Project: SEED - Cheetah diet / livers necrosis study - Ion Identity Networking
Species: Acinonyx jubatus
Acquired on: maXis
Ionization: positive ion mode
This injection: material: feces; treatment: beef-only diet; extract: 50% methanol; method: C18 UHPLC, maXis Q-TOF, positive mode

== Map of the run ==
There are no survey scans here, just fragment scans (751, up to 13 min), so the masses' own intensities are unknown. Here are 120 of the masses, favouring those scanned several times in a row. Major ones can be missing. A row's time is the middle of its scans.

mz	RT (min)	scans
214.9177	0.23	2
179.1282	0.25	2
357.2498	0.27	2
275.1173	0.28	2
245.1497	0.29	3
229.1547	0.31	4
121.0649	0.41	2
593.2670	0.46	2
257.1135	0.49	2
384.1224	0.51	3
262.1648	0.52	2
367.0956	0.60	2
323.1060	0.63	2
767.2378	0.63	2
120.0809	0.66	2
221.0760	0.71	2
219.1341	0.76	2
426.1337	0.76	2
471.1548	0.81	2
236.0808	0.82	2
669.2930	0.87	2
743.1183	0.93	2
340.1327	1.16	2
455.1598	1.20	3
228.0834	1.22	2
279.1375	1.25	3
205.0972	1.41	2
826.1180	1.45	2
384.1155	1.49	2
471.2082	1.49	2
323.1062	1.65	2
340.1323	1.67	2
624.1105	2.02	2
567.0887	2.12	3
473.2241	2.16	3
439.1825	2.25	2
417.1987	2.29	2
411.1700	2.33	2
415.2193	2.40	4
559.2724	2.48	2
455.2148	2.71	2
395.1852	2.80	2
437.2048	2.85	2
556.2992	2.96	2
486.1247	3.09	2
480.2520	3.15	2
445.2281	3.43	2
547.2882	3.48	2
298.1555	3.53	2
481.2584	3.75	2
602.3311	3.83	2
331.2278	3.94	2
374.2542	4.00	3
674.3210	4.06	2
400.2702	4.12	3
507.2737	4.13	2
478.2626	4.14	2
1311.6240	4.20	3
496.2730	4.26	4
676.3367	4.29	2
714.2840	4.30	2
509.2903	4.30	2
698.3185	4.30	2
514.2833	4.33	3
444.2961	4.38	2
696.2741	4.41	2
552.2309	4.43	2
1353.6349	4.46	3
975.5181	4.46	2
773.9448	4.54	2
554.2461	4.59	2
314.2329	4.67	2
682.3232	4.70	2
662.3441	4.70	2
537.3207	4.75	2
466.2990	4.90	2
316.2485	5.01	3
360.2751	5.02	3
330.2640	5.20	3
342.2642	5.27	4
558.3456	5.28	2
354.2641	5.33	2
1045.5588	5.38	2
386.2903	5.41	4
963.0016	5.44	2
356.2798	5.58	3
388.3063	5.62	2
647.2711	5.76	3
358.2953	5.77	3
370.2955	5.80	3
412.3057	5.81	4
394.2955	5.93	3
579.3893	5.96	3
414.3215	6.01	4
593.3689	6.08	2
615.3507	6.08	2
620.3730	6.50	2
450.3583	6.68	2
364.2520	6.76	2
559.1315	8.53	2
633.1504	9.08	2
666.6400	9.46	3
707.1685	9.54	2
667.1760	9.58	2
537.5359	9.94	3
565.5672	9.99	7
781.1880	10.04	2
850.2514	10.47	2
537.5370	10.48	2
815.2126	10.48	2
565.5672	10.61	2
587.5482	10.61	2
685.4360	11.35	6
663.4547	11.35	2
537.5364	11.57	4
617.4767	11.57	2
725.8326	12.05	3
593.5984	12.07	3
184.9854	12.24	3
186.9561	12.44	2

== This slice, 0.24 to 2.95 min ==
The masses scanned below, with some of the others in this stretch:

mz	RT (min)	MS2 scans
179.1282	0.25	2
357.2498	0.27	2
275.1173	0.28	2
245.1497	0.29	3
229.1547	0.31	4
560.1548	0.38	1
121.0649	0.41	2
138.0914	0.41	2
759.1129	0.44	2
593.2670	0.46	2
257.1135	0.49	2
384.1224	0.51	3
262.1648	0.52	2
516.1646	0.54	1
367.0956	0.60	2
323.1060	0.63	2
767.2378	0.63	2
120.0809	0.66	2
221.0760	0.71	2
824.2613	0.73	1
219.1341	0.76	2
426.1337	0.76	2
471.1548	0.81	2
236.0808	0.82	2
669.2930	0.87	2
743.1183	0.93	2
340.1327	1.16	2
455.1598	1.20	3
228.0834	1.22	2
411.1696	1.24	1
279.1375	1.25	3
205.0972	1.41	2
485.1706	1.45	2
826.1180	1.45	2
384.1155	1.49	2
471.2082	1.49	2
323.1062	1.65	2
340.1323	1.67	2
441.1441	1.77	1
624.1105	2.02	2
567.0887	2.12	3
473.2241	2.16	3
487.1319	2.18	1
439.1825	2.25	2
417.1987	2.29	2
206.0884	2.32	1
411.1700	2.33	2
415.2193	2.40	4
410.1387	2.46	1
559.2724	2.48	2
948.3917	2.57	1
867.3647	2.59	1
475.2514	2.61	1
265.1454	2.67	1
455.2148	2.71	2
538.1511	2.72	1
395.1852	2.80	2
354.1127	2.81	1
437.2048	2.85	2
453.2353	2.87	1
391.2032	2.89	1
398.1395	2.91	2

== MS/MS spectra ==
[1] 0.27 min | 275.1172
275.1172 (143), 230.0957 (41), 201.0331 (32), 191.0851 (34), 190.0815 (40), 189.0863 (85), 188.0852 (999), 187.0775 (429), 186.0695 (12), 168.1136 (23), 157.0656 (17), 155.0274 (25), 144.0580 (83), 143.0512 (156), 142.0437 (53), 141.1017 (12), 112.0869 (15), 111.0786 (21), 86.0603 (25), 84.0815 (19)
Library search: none. Ranked ion formulas (unconfirmed): C10H19N4O3S+, score 0.65. Top candidate: [M+H]+ of C10H18N4O3S. Under C10H19N4O3S+: assigned product ions: 230.0957 C9H16N3O2S+, 188.0852 C7H14N3OS+, 142.0437 C5H8N3S+.

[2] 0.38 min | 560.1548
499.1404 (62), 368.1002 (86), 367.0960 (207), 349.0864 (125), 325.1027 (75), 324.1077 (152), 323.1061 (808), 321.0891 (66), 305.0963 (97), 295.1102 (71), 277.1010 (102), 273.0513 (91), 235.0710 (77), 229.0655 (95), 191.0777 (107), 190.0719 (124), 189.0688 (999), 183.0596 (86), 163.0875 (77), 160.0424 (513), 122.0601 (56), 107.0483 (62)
Likely formula C22H26N2O12S ([M+NH4]+, ion C22H30N3O12S+).
Annotated peaks: m/z 499.1404 C21H27N2O10S+ loss of CH3NO2; m/z 367.0960 C16H19N2O6S+; m/z 349.0864 C16H17N2O5S+; m/z 325.1027 C14H17N2O7+; m/z 323.1061 C15H19N2O4S+; m/z 305.0963 C15H17N2O3S+; m/z 273.0513 C13H9N2O5+; m/z 235.0710 C11H11N2O4+; m/z 191.0777 C11H13NS+•; m/z 189.0688 C7H13N2O2S+; m/z 183.0596 C8H11N2OS+; m/z 163.0875 C9H11N2O+; m/z 160.0424 C6H10NO2S+; m/z 122.0601 C7H8NO+

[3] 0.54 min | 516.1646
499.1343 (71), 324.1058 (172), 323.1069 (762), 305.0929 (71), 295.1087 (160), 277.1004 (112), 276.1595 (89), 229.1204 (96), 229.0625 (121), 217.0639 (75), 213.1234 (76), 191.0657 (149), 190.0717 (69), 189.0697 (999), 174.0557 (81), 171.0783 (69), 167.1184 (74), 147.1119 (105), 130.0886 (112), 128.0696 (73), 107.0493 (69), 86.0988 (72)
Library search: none. No confident formula. Fragments with one fitting formula: 167.1184 C9H15N2O+, 107.0493 C7H7O+.

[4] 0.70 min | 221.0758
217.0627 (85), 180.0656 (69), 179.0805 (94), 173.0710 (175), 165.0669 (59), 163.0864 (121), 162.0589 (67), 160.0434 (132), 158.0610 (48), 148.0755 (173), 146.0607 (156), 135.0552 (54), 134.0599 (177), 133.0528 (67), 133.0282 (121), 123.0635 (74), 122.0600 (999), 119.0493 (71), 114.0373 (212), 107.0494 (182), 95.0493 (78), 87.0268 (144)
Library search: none. No confident formula. Fragments with one fitting formula: 134.0599 C8H8NO+, 122.0600 C7H8NO+, 107.0494 C7H7O+, 95.0493 C6H7O+.

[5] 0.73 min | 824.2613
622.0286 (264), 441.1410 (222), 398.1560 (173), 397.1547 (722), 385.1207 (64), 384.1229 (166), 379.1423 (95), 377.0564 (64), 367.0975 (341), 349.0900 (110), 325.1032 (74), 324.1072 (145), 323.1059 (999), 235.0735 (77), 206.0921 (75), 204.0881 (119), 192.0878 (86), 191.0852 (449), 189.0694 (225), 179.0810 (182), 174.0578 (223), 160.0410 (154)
Ion formula probably C37H46NO20+.

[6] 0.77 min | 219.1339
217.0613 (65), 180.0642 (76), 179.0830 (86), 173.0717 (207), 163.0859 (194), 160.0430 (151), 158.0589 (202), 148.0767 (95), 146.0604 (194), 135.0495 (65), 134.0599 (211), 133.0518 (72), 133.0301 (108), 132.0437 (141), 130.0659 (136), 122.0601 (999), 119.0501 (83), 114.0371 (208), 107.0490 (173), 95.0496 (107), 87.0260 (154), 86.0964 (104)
Ion formula probably C9H19N2O4+.
Annotated peaks: m/z 148.0767 C9H10NO+; m/z 134.0599 C8H8NO+; m/z 130.0659 C9H8N+; m/z 122.0601 C7H8NO+; m/z 119.0501 C8H7O+; m/z 107.0490 C7H7O+; m/z 95.0496 C6H7O+; m/z 86.0964 C5H12N+

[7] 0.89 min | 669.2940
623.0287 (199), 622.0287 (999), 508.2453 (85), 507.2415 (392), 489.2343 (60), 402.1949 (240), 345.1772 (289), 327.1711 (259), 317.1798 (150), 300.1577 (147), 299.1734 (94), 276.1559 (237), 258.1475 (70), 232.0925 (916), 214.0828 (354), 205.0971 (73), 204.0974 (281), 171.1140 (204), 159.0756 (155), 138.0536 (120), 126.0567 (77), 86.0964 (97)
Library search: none. No confident formula. Losses from the precursor: C6H10O5 to 507.2415. Fragments with one fitting formula: 86.0964 C5H12N+.

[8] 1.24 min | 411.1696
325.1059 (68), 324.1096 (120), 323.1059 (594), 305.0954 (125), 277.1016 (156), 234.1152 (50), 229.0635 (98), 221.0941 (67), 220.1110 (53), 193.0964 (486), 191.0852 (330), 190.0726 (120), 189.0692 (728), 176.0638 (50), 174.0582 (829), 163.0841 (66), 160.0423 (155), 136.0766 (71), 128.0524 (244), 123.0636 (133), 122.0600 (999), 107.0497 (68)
Ion formula probably C18H27N4O5S+.
Ranked candidates for C18H26N4O5S [M+H]+: CC(N)C(=O)NC(C(=O)NCC1NC(C(=O)O)C(C)(C)S1)c1ccc(O)cc1 (in silico) 0.11; something else 0.89
Annotated peaks: m/z 323.1059 C15H19N2O4S+ loss of C3H8N2O; m/z 305.0954 C15H17N2O3S+; m/z 277.1016 C14H17N2O2S+; m/z 220.1110 C8H18N3O2S+; m/z 189.0692 C7H13N2O2S+; m/z 174.0582 C7H12NO2S+; m/z 160.0423 C6H10NO2S+; m/z 136.0766 C8H10NO+; m/z 128.0524 C6H10NS+; m/z 122.0600 C7H8NO+; m/z 107.0497 C7H7O+

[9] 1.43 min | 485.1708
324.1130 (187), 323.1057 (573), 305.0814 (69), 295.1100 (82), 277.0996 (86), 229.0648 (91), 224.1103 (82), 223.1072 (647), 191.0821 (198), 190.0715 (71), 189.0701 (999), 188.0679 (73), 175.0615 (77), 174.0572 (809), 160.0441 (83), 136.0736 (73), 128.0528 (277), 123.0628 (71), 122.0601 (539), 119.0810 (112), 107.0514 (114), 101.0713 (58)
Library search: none. No confident formula. Fragments with one fitting formula: 122.0601 C7H8NO+, 101.0713 C4H9N2O+.

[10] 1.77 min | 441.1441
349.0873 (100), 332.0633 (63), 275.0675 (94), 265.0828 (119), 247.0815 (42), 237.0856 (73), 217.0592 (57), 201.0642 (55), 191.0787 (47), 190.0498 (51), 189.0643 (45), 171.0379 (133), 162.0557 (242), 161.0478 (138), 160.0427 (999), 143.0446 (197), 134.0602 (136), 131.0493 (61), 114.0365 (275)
Ion formula probably C18H25N4O7S+.
Ranked candidates: CC1(C)SC(C(NC(=O)C(N)c2ccc(O)cc2)C(=O)NCC(=O)O)NC1C(=O)O as [M+H]+ (in silico) 0.06; CC1(C)SC2C(NC(=O)C(NCC(=O)O)c3ccc(O)cc3)C(=O)N2C1C(=O)O as [M+NH4]+ (in silico) 0.05; CC1(C)SC2C(NC(=O)C(NC(=O)CO)c3ccc(O)cc3)C(=O)N2C1C(=O)O as [M+NH4]+ (in silico) 0.03; something else 0.86
Annotated peaks: m/z 275.0675 C13H11N2O5+; m/z 265.0828 C12H13N2O5+; m/z 247.0815 C10H15O7+; m/z 191.0787 C5H11N4O4+; m/z 190.0498 C10H8NO3+; m/z 162.0557 C9H8NO2+; m/z 160.0427 C6H10NO2S+; m/z 143.0446 C5H7N2O3+; m/z 134.0602 C8H8NO+; m/z 131.0493 C9H7O+; m/z 114.0365 C5H8NS+

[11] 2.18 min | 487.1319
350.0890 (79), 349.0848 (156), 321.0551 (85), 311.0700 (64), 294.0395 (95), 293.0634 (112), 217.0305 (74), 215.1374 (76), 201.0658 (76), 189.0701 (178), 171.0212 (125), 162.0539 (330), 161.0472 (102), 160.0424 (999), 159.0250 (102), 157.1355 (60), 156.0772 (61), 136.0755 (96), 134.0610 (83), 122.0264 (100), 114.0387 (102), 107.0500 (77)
Ion formula probably C19H27N4O7S2+.
Annotated peaks: m/z 350.0890 C17H20NO3S2+; m/z 311.0700 C13H15N2O5S+; m/z 294.0395 C8H12N3O7S+; m/z 160.0424 C6H10NO2S+; m/z 156.0772 C6H10N3O2+; m/z 136.0755 C8H10NO+; m/z 134.0610 C8H8NO+; m/z 122.0264 C3H8NO2S+; m/z 107.0500 C7H7O+

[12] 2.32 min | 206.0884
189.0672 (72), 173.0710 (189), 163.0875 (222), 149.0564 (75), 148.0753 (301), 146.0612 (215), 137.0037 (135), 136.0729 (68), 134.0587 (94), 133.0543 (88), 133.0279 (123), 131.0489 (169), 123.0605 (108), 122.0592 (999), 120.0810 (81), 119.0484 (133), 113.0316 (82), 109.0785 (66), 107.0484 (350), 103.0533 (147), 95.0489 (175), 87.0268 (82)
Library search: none. No confident formula. Fragments with one fitting formula: 95.0489 C6H7O+.

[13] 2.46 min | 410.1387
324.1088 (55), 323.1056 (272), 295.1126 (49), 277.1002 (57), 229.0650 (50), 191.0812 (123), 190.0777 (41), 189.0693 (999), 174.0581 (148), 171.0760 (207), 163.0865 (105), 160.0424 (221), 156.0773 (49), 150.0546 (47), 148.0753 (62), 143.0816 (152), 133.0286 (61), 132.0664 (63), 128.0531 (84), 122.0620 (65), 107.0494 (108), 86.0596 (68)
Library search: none. Ranked ion formulas (unconfirmed): C18H24N3O6S+, score 0.53. Top candidate: [M+H]+ of C18H23N3O6S. Under C18H24N3O6S+: fragments: 323.1056 C15H19N2O4S+, 295.1126 C14H19N2O3S+, 277.1002 C14H17N2O2S+, 191.0812 C10H11N2O2+, 174.0581 C7H12NO2S+, 171.0760 C7H11N2O3+, 163.0865 C9H11N2O+, 160.0424 C6H10NO2S+, 156.0773 C6H10N3O2+, 150.0546 C8H8NO2+, 148.0753 C9H10NO+, 143.0816 C6H11N2O2+, 133.0286 C8H5O2+, 132.0664 C5H10NO3+, 128.0531 C6H10NS+, 107.0494 C7H7O+, 86.0596 C4H8NO+.

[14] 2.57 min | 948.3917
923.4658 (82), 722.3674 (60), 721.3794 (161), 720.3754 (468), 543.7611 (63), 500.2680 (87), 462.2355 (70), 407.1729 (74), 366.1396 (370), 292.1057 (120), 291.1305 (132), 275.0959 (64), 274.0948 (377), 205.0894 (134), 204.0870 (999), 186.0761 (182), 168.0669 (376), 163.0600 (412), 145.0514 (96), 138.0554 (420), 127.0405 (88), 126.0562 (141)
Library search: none. No confident formula. Fragments with one fitting formula: 145.0514 C7H5N4+, 138.0554 C7H8NO2+.

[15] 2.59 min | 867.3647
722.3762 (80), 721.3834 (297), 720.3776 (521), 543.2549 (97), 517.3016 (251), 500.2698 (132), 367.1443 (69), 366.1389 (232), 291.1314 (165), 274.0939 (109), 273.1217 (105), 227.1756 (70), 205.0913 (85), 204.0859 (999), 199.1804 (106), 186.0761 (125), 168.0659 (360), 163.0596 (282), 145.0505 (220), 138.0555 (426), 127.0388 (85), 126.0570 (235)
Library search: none. No confident formula. Fragments with one fitting formula: 168.0659 C8H10NO3+, 138.0555 C7H8NO2+, 127.0388 C6H7O3+.

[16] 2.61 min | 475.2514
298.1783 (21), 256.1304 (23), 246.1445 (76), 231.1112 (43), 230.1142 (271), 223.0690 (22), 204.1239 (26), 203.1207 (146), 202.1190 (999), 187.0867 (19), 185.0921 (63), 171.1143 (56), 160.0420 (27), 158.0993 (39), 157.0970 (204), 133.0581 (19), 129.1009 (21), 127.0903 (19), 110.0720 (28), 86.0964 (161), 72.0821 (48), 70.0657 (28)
Ion formula probably C19H35N6O8+.
Annotated peaks: m/z 246.1445 C10H20N3O4+; m/z 230.1142 C9H16N3O4+; m/z 202.1190 C8H16N3O3+; m/z 185.0921 C8H13N2O3+; m/z 157.0970 C7H13N2O2+; m/z 86.0964 C5H12N+

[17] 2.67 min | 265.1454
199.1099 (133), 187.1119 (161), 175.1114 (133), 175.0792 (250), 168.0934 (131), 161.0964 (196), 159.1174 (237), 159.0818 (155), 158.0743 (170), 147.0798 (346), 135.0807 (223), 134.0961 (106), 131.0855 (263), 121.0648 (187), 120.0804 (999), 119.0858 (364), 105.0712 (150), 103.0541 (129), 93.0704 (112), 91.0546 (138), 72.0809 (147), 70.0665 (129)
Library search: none. Ranked ion formulas (unconfirmed): C16H17N4+, score 0.23. Fragments with one fitting formula: 159.1174 C12H15+, 135.0807 C9H11O+, 131.0855 C10H11+, 121.0648 C8H9O+, 120.0804 C8H10N+, 119.0858 C9H11+, 103.0541 C8H7+, 93.0704 C7H9+, 91.0546 C7H7+, 72.0809 C4H10N+. Possible markers: 120.0804 (phenylalanine immonium).

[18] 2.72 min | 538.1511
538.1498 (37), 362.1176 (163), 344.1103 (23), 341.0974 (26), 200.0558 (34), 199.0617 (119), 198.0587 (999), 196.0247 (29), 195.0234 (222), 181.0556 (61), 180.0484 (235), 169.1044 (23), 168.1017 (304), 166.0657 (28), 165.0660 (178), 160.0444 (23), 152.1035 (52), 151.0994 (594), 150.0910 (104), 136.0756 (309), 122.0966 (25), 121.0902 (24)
Ion formula probably C23H28N3O10S+.
Annotated peaks: m/z 538.1498 C23H28N3O10S+ precursor; m/z 362.1176 C17H20N3O4S+; m/z 198.0587 C9H12NO2S+; m/z 180.0484 C9H10NOS+; m/z 168.1017 C9H14NO2+; m/z 165.0660 C8H9N2O2+; m/z 151.0994 C9H13NO+•; m/z 150.0910 C9H12NO+; m/z 136.0756 C8H10NO+

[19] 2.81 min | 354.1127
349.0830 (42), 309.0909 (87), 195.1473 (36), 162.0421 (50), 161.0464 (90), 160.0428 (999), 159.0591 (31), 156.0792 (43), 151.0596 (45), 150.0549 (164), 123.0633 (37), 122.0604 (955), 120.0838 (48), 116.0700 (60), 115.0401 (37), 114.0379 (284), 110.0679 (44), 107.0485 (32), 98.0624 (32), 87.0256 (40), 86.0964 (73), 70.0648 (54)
Ion formula probably C15H20N3O5S+.
Annotated peaks: m/z 309.0909 C14H17N2O4S+ loss of CH3NO; m/z 160.0428 C6H10NO2S+; m/z 150.0549 C8H8NO2+; m/z 122.0604 C7H8NO+; m/z 120.0838 C5H14NS+; m/z 116.0700 C5H10NO2+; m/z 114.0379 C5H8NS+; m/z 86.0964 C5H12N+; m/z 70.0648 C4H8N+

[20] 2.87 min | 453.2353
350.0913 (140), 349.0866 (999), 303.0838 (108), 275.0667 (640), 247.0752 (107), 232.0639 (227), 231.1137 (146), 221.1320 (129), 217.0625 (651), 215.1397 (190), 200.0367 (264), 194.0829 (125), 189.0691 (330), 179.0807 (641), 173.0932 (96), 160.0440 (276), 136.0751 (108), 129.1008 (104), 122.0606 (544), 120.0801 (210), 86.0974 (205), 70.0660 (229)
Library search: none. No confident formula. Fragments with one fitting formula: 122.0606 C7H8NO+.

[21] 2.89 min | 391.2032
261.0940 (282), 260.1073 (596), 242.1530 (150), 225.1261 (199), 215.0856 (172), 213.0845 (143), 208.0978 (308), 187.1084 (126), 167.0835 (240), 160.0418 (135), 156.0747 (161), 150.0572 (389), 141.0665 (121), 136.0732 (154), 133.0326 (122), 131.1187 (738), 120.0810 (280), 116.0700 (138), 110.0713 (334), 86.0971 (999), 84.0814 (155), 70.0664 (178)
Tentatively Leu-Gln-Met, CSCCC(NC(=O)C(CCC(N)=O)NC(=O)C(N)CC(C)C)C(=O)O or a related isomer (C16H30N4O5S, [M+H]+).
Ranked candidates for C16H30N4O5S [M+H]+: Leu-Gln-Met, CSCCC(NC(=O)C(CCC(N)=O)NC(=O)C(N)CC(C)C)C(=O)O 0.17; Ile-Gln-Met, CCC(C)C(N)C(=O)NC(CCC(N)=O)C(=O)NC(CCSC)C(=O)O 0.05; something else 0.78
Annotated peaks: m/z 260.1073 C10H18N3O3S+; m/z 242.1530 C14H18N4+•; m/z 225.1261 C14H15N3+•; m/z 215.0856 C9H15N2O2S+; m/z 208.0978 C11H14NO3+; m/z 187.1084 C8H15N2O3+; m/z 141.0665 C6H9N2O2+; m/z 133.0326 C5H9O2S+; m/z 131.1187 C6H15N2O+; m/z 120.0810 C8H10N+; m/z 116.0700 C5H10NO2+; m/z 110.0713 C5H8N3+; m/z 86.0971 C5H12N+; m/z 84.0814 C5H10N+

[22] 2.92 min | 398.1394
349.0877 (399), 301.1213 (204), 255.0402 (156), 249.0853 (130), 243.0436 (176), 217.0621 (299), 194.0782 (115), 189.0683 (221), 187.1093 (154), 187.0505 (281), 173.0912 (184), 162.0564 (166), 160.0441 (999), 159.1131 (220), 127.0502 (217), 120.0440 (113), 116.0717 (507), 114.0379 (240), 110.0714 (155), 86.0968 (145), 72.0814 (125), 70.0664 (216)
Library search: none. No confident formula. Fragments with one fitting formula: 159.1131 C7H15N2O2+, 127.0502 C5H7N2O2+, 110.0714 C5H8N3+, 86.0968 C5H12N+, 72.0814 C4H10N+. Possible markers: 110.0714 (histidine immonium).

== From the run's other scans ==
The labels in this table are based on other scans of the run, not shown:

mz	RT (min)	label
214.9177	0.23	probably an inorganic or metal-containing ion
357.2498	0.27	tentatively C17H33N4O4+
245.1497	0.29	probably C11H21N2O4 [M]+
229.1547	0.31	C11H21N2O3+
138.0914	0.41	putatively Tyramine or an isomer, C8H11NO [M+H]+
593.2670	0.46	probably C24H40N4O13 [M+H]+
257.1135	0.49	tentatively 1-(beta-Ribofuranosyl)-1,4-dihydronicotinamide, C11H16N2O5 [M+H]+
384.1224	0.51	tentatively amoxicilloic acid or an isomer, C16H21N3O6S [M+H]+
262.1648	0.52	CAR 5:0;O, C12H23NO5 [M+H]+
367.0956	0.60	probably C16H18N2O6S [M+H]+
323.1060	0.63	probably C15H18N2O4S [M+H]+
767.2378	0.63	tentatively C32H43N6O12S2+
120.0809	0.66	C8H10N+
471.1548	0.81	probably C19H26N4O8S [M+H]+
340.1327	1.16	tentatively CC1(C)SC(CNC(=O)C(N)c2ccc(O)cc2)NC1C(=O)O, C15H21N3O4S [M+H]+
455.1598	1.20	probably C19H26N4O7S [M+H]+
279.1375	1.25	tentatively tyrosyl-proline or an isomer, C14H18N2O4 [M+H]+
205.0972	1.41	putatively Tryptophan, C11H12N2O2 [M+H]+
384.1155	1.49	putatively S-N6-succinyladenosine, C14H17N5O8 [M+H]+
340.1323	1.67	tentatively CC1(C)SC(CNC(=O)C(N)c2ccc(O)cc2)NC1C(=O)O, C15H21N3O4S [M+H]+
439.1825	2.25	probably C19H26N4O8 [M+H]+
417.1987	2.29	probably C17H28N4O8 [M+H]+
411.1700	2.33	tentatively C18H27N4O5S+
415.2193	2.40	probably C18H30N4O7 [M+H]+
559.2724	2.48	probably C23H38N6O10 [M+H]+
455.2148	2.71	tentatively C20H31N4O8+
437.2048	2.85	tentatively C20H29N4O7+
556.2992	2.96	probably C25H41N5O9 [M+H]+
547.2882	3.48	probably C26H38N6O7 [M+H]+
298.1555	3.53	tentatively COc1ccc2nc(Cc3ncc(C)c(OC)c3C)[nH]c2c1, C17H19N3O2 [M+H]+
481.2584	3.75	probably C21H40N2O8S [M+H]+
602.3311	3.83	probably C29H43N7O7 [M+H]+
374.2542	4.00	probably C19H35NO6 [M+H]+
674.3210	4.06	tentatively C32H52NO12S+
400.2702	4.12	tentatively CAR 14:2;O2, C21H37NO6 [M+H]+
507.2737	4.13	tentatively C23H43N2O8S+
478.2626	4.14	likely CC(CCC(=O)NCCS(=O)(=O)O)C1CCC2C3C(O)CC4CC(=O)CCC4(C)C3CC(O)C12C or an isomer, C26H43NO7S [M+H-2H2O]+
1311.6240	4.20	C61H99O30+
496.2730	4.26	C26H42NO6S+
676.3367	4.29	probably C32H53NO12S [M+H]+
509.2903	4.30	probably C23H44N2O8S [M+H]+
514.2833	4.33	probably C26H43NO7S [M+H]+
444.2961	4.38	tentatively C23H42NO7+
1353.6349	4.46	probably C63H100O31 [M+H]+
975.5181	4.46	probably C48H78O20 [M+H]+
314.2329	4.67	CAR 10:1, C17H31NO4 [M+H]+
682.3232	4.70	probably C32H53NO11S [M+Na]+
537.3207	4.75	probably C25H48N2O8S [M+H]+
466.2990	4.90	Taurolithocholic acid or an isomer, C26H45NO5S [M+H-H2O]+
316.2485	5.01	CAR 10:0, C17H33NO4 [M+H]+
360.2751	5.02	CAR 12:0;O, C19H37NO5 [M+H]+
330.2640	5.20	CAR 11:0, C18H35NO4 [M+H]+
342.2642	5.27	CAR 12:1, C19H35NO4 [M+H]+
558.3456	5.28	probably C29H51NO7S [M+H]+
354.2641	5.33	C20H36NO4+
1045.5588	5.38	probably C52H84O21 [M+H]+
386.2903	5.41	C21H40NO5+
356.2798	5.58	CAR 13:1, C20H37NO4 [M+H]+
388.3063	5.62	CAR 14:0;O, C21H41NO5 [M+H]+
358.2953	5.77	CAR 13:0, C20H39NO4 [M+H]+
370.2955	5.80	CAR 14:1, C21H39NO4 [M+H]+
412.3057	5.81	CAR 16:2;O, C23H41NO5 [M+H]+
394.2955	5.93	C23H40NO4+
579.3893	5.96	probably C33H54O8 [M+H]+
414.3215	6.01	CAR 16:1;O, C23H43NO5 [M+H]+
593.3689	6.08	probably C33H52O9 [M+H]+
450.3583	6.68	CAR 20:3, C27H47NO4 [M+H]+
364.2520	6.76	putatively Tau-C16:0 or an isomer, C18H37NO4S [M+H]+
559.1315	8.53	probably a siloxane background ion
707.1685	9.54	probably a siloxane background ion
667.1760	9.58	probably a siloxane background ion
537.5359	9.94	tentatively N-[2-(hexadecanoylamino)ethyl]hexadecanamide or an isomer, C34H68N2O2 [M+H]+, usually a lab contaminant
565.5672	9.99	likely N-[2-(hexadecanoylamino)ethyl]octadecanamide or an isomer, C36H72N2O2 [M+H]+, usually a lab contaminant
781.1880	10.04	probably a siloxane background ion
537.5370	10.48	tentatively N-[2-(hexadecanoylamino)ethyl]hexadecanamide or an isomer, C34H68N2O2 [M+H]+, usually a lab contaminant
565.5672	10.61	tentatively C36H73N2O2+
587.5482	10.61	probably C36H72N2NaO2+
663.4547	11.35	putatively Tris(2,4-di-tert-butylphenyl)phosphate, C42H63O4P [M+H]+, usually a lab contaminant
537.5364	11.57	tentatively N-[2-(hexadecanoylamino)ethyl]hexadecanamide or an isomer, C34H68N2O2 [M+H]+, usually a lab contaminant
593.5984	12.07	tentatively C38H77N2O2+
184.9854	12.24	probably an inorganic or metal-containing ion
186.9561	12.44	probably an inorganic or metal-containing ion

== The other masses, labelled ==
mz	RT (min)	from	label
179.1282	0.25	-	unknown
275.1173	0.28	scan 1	unknown
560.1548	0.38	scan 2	probably C22H26N2O12S [M+NH4]+
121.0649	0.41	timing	probably [M+H-NH3]+ of the molecule that gives 138.0914 (putatively Tyramine or an isomer)
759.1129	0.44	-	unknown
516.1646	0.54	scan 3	unknown
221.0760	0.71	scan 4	unknown
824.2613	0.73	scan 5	tentatively C37H46NO20+
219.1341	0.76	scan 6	tentatively C9H19N2O4+
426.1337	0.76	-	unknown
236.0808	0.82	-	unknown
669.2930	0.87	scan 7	unknown
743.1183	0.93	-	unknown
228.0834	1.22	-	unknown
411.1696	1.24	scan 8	tentatively C18H27N4O5S+
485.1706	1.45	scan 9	unknown
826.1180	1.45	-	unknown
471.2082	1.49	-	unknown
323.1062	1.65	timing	probably [M+H-NH3]+ of the molecule that gives 340.1323 (tentatively CC1(C)SC(CNC(=O)C(N)c2ccc(O)cc2)NC1C(=O)O)
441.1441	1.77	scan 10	tentatively C18H25N4O7S+
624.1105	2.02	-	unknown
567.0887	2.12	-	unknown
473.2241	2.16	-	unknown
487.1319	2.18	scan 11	tentatively C19H27N4O7S2+
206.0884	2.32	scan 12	unknown
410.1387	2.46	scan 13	unknown
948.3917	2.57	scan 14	unknown
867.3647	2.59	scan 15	unknown
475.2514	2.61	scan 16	tentatively C19H35N6O8+
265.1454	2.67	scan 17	unknown
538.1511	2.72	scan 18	tentatively C23H28N3O10S+
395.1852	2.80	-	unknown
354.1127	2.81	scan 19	tentatively C15H20N3O5S+
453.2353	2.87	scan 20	unknown
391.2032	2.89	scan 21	tentatively Leu-Gln-Met or an isomer, C16H30N4O5S [M+H]+
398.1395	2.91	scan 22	unknown
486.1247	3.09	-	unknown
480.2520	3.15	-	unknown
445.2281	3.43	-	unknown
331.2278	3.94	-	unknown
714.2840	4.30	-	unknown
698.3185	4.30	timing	probably [M+Na]+ of the molecule that gives 676.3367 (C32H53NO12S)
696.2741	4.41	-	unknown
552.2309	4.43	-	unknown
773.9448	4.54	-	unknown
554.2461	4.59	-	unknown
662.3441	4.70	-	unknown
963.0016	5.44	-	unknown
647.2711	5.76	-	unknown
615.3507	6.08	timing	probably [M+Na]+ of the molecule that gives 593.3689 (C33H52O9)
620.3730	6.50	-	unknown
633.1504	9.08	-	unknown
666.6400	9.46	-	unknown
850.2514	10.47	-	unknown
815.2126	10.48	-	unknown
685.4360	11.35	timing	probably [M+Na]+ of the molecule that gives 663.4547 (putatively Tris(2,4-di-tert-butylphenyl)phosphate), usually a lab contaminant
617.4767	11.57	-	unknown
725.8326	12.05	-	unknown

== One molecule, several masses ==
- At 0.41 min, 2 masses probably come from one molecule, putatively Tyramine or an isomer (C8H11NO): 138.0914 [M+H]+ and 121.0649 [M+H-NH3]+.
- At 1.67 min, 2 masses probably come from one molecule, tentatively CC1(C)SC(CNC(=O)C(N)c2ccc(O)cc2)NC1C(=O)O (C15H21N3O4S): 340.1323 [M+H]+ and 323.1062 [M+H-NH3]+.
- At 4.29 min, 2 masses probably come from one molecule, C32H53NO12S: 676.3367 [M+H]+ and 698.3185 [M+Na]+.
- At 6.08 min, 2 masses probably come from one molecule, C33H52O9: 593.3689 [M+H]+ and 615.3507 [M+Na]+.
- At 11.35 min, 2 masses probably come from one molecule, putatively Tris(2,4-di-tert-butylphenyl)phosphate (C42H63O4P), usually a lab contaminant: 663.4547 [M+H]+ and 685.4360 [M+Na]+.